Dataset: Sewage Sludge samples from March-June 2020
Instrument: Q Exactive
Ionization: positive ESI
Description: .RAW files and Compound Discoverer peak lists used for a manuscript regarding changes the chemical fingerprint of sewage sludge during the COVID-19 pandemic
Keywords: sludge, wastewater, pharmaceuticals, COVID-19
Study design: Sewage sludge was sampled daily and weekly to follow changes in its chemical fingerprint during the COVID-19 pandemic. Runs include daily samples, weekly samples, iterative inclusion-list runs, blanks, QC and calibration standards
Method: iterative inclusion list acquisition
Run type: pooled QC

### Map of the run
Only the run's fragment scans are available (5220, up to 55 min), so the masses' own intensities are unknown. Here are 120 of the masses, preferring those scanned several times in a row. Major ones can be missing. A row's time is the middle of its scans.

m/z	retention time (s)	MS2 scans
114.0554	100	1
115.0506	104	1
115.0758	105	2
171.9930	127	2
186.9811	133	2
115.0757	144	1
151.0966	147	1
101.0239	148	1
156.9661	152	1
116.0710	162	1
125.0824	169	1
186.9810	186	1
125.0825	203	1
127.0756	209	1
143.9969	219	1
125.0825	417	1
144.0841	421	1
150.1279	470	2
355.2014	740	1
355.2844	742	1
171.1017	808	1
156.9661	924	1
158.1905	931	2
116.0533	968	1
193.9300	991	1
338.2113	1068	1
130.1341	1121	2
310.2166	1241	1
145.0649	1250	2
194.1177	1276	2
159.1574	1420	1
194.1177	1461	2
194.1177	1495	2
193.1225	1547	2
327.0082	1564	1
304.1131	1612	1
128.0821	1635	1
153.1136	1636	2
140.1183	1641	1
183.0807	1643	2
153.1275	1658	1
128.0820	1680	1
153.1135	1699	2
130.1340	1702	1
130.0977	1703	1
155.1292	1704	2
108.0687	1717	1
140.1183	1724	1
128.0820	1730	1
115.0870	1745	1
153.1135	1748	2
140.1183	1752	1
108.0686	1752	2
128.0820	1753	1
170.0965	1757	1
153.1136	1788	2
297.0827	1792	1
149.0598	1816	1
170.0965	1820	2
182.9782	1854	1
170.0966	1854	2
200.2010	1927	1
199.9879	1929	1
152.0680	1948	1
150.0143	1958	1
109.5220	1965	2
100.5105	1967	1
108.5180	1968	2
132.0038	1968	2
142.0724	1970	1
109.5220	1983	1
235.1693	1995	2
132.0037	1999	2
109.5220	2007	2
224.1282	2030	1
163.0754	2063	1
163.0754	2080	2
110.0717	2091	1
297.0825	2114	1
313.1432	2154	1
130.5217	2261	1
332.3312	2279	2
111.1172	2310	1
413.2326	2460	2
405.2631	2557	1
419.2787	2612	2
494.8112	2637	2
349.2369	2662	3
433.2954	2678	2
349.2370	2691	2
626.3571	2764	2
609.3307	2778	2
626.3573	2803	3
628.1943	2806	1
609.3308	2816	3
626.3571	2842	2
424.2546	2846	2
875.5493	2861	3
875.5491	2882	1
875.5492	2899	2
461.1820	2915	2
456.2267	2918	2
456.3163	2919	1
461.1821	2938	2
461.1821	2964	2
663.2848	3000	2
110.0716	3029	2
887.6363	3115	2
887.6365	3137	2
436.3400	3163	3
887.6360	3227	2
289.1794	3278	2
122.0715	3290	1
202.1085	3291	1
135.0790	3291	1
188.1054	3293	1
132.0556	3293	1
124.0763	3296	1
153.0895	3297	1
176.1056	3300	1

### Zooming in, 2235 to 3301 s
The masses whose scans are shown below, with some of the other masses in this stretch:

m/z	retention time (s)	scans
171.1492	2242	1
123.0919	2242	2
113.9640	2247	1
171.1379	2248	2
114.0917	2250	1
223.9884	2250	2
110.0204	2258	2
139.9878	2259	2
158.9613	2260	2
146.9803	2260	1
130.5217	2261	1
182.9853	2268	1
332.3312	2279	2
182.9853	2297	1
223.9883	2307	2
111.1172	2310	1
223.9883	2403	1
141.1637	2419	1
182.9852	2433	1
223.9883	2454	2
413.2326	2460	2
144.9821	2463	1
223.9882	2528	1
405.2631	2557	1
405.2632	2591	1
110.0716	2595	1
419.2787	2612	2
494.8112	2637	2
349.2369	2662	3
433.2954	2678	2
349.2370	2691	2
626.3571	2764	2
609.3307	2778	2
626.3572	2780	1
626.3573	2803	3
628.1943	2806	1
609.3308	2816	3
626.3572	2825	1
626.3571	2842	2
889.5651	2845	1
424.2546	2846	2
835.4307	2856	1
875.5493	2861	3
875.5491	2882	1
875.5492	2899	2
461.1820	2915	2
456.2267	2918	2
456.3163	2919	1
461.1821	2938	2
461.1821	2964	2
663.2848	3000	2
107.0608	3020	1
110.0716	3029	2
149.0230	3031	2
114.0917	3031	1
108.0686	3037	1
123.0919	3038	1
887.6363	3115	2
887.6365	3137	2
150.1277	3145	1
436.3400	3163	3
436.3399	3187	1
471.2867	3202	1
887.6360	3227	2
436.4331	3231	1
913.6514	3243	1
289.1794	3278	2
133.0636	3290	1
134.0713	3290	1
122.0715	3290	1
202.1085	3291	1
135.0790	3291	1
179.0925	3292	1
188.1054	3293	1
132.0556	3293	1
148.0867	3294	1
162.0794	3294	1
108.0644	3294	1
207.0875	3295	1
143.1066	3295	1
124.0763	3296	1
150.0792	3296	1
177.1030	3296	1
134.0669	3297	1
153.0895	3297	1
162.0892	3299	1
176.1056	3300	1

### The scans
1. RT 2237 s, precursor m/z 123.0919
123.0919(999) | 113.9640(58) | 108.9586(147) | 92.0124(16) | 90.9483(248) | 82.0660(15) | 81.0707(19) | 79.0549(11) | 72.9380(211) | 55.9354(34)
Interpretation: Likely inorganic or metal-containing ion. This scan alone may not settle the call.

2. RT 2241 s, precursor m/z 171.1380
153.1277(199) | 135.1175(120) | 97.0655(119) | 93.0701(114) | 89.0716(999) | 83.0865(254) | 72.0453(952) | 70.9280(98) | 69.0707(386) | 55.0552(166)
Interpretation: Likely formula C10H18O2 ([M+H]+, ion C10H19O2+).

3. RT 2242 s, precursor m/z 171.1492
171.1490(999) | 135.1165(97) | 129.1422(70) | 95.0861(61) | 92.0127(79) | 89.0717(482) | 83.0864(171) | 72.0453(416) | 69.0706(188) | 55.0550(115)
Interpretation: [M+H]+ of C9H18N2O; best candidate, uncertain: 3-Cyclohexyl-1,1-dimethylurea, CN(C)C(=O)NC1CCCCC1.
Assigned peaks:
171.1490 = C9H19N2O+ (precursor)
95.0861 = C7H11+ (C2H8N2O lost)
89.0717 = C3H9N2O+ (C6H10 lost)
83.0864 = C6H11+ (C3H8N2O lost)
72.0453 = C3H6NO+ (C6H13N lost)
69.0706 = C5H9+
55.0550 = C4H7+
Possible structures for C9H18N2O [M+H]+ (probability):
3-Cyclohexyl-1,1-dimethylurea, CN(C)C(=O)NC1CCCCC1 0.60
not listed 0.40

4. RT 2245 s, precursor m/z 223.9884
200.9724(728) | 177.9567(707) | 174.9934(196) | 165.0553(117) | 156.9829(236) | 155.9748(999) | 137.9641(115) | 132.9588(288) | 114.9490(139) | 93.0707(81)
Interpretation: Likely inorganic or metal-containing ion.

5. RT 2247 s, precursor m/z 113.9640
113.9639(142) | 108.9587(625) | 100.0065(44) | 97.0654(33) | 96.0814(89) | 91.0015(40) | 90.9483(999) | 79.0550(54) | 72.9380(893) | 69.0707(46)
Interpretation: Reads as iron adduct ion (FeC2H4NO+).

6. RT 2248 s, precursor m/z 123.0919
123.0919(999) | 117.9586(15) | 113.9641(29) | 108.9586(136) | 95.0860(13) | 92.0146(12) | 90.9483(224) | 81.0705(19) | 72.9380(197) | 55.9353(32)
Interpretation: Likely inorganic or metal-containing ion. This scan alone may not settle the call.

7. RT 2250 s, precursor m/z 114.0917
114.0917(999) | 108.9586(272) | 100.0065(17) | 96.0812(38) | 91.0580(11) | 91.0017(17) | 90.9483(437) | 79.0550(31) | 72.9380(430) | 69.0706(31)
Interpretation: Tentative composition C6H12NO+. Much of the strong signal is not assigned to this ion.

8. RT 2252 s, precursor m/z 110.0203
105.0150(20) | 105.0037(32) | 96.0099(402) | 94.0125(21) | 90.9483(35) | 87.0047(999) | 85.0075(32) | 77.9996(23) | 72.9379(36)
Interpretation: Likely inorganic or metal-containing ion.

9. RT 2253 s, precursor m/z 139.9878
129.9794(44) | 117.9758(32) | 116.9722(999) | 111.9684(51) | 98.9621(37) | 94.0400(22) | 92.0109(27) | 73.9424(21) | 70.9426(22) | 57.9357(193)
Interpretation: Likely inorganic or metal-containing ion.

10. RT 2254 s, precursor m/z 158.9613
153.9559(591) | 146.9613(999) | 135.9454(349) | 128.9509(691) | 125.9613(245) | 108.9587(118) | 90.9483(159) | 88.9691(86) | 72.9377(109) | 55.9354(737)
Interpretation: Likely salt cluster ion.

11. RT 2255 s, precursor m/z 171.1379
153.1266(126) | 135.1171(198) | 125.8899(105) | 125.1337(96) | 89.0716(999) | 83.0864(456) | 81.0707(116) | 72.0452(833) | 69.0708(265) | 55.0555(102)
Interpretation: Likely formula C10H18O2 ([M+H]+, ion C10H19O2+).

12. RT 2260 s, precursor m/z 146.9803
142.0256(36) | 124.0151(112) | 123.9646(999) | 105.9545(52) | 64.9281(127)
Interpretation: Reads as magnesium adduct ion (MgC2H4N2O2Cl+).

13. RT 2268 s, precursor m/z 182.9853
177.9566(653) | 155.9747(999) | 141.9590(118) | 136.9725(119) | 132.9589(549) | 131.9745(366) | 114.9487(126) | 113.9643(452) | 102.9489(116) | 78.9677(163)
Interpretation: Likely inorganic or metal-containing ion.

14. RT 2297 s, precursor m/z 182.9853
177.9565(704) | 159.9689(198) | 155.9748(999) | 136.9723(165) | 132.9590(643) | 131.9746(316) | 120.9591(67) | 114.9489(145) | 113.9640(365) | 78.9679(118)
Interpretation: Likely inorganic or metal-containing ion.

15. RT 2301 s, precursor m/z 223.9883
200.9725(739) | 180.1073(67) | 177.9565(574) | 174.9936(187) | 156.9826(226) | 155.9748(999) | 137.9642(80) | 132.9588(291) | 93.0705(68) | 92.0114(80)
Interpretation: Likely inorganic or metal-containing ion.

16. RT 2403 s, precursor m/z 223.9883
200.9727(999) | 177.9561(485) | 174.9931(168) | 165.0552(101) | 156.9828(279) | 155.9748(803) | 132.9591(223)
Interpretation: Likely inorganic or metal-containing ion.

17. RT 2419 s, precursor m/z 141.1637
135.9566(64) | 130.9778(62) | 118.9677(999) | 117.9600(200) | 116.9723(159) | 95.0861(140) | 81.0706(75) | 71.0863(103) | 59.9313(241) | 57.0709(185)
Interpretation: Composition C10H21+; not identified further. Much of the strong signal is not assigned to this ion.

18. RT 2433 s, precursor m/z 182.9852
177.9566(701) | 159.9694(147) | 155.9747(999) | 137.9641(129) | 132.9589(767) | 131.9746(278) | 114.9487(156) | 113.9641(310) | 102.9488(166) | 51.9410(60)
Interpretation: Likely inorganic or metal-containing ion.

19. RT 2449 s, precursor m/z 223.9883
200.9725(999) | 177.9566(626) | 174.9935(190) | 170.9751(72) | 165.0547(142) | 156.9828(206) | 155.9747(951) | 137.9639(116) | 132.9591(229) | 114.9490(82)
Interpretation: Likely inorganic or metal-containing ion.

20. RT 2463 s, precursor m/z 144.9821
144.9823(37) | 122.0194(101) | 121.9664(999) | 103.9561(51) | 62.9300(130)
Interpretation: Likely inorganic or metal-containing ion.

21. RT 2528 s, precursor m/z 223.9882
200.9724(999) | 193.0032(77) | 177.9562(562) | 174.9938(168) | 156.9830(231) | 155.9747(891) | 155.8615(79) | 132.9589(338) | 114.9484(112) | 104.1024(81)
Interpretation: Likely inorganic or metal-containing ion.

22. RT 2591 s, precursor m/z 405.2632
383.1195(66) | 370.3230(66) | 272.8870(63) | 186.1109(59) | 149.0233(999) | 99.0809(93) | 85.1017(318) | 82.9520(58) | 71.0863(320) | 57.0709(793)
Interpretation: Likely formula C24H36O5 ([M+H]+, ion C24H37O5+). Likely class: Benzene and substituted derivatives.
Assigned peaks:
149.0233 = C8H5O3+
99.0809 = C6H11O+
85.1017 = C6H13+
71.0863 = C5H11+
57.0709 = C4H9+

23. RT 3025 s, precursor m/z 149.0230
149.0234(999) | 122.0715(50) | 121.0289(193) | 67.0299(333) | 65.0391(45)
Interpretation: Tentative composition C8H5O3+. May be an in-source fragment.

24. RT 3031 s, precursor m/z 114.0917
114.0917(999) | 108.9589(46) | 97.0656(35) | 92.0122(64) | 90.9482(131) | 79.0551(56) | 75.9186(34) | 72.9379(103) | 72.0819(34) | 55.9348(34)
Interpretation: Tentative composition C6H12NO+.

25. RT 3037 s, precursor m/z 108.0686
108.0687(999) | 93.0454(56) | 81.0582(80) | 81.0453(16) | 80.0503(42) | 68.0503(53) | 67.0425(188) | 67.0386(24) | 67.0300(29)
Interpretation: Precursor loses HCN to 81.0582. By mass alone: 93.0454 C5H5N2+, 81.0453 C4H5N2+, 80.0503 C5H6N+. No formula scored well. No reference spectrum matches.

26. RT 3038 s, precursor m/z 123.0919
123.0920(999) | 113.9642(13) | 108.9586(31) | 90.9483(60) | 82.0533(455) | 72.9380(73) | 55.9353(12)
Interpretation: Tentative formulas, best first: C7H11N2+ 0.29. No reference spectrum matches.

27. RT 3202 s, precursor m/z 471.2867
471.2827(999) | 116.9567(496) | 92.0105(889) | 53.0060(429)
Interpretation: Composition C27H44KO4+; not identified further. This ion alone may not settle the call.

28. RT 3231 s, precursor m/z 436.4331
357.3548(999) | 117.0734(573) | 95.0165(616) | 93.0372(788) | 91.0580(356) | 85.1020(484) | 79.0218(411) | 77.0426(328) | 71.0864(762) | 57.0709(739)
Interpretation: By mass alone: 85.1020 C6H13+. No formula scored well. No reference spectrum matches.

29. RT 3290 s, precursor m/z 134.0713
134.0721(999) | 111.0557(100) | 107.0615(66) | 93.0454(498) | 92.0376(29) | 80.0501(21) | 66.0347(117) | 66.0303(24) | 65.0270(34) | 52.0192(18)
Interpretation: Composition C7H8N3+; not identified further.
Assigned peaks:
134.0721 = C7H8N3+ (precursor)
107.0615 = C6H7N2+ (HCN lost)
93.0454 = C5H5N2+ (C2H3N lost)
80.0501 = C5H6N+ (C2H2N2 lost)
66.0347 = C4H4N+ (C3H4N2 lost)

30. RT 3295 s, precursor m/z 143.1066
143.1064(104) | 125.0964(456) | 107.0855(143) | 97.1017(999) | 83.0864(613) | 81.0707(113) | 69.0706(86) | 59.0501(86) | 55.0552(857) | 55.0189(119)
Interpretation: [M+H]+ of C8H14O2; a weak lead is gamma-Octanolactone, CCCCC1CCC(=O)O1 or something close to it. Likely class: Lactones.
Assigned peaks:
143.1064 = C8H15O2+ (precursor)
125.0964 = C8H13O+ (H2O lost)
107.0855 = C8H11+ (2 H2O lost)
97.1017 = C7H13+ (CH2O2 lost)
83.0864 = C6H11+ (C2H4O2 lost)
81.0707 = C6H9+ (C2H6O2 lost)
69.0706 = C5H9+ (C3H6O2 lost)
59.0501 = C3H7O+ (C5H8O lost)
55.0552 = C4H7+ (C4H8O2 lost)
55.0189 = C3H3O+ (C5H12O lost)
Possible structures for C8H14O2 [M+H]+ (probability):
gamma-Octanolactone, CCCCC1CCC(=O)O1 0.49
CCCC1CCCC(=O)O1 0.17
not listed 0.34

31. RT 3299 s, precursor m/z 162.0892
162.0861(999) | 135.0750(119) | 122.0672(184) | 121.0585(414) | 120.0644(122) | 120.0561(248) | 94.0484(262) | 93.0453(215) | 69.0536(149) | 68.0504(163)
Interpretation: By mass alone: 120.0561 C6H6N3+, 93.0453 C5H5N2+. No formula scored well. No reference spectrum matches.

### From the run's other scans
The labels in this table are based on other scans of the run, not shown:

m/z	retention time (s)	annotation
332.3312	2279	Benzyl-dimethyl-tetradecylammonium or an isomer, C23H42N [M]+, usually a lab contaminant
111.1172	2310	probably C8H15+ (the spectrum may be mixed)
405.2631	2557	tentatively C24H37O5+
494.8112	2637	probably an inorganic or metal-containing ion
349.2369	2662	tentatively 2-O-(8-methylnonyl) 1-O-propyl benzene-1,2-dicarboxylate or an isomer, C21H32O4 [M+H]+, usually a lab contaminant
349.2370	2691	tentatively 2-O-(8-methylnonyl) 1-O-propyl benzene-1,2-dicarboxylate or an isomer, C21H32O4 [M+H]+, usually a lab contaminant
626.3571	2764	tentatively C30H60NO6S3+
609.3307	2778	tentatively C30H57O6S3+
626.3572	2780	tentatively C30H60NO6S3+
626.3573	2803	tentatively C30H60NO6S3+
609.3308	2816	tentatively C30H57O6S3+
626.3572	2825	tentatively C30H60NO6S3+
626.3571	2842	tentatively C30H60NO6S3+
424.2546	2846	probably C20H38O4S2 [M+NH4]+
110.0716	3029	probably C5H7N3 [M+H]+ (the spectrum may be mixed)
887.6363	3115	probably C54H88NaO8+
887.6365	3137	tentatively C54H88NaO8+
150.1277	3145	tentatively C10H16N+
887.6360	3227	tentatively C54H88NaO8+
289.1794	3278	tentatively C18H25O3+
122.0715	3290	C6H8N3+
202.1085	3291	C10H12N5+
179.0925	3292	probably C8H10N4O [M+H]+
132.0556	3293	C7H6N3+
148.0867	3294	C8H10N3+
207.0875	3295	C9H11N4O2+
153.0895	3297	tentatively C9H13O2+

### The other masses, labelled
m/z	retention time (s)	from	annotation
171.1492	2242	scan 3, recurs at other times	tentatively 3-Cyclohexyl-1,1-dimethylurea, C9H18N2O [M+H]+ (perhaps background, or a peak's tail)
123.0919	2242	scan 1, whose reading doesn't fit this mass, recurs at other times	unassigned (perhaps background, or a peak's tail)
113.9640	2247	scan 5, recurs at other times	probably an iron adduct ion (perhaps background, or a peak's tail)
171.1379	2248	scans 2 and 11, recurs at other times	probably C10H18O2 [M+H]+ (perhaps background, or a peak's tail)
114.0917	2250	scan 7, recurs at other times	tentatively C6H12NO+ (the spectrum may be mixed) (perhaps background, or a peak's tail)
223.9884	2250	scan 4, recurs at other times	probably an inorganic or metal-containing ion (perhaps background, or a peak's tail)
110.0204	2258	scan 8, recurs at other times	probably an inorganic or metal-containing ion (perhaps background, or a peak's tail)
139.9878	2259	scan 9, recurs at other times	probably an inorganic or metal-containing ion (perhaps background, or a peak's tail)
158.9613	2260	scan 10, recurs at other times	probably a salt cluster ion (perhaps background, or a peak's tail)
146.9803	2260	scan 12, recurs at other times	probably a magnesium adduct ion (perhaps background, or a peak's tail)
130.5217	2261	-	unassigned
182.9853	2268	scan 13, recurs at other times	probably an inorganic or metal-containing ion (perhaps background, or a peak's tail)
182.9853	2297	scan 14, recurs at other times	probably an inorganic or metal-containing ion (perhaps background, or a peak's tail)
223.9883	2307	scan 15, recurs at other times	probably an inorganic or metal-containing ion (perhaps background, or a peak's tail)
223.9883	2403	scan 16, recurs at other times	probably an inorganic or metal-containing ion (perhaps background, or a peak's tail)
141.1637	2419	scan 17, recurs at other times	probably C10H21+ (the spectrum may be mixed) (perhaps background, or a peak's tail)
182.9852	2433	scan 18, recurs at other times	probably an inorganic or metal-containing ion (perhaps background, or a peak's tail)
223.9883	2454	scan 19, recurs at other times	probably an inorganic or metal-containing ion (perhaps background, or a peak's tail)
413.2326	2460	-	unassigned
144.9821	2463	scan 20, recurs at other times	probably an inorganic or metal-containing ion (perhaps background, or a peak's tail)
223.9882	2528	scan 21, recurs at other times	probably an inorganic or metal-containing ion (perhaps background, or a peak's tail)
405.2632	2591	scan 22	probably C24H36O5 [M+H]+
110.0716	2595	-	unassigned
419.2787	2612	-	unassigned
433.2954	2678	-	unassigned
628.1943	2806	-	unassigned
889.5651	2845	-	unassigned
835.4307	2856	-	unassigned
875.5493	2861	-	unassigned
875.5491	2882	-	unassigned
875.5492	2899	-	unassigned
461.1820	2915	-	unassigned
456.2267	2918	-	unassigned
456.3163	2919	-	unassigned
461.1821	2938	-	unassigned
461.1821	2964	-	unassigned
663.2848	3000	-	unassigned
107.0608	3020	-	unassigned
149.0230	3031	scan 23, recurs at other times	tentatively C8H5O3+ (perhaps background, or a peak's tail)
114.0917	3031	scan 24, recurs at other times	tentatively C6H12NO+ (perhaps background, or a peak's tail)
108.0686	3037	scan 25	unassigned
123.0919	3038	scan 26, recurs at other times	unassigned (perhaps background, or a peak's tail)
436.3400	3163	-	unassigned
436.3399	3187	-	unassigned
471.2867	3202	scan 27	probably C27H44KO4+
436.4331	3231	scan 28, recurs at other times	unassigned (perhaps background, or a peak's tail)
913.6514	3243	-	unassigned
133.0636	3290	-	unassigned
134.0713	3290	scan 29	C7H8N3+
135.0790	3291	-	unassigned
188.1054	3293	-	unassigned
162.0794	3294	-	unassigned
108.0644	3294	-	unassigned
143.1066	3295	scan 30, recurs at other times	tentatively gamma-Octanolactone or an isomer, C8H14O2 [M+H]+ (perhaps background, or a peak's tail)
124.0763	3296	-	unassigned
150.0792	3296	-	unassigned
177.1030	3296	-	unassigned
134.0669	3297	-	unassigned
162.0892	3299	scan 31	unassigned
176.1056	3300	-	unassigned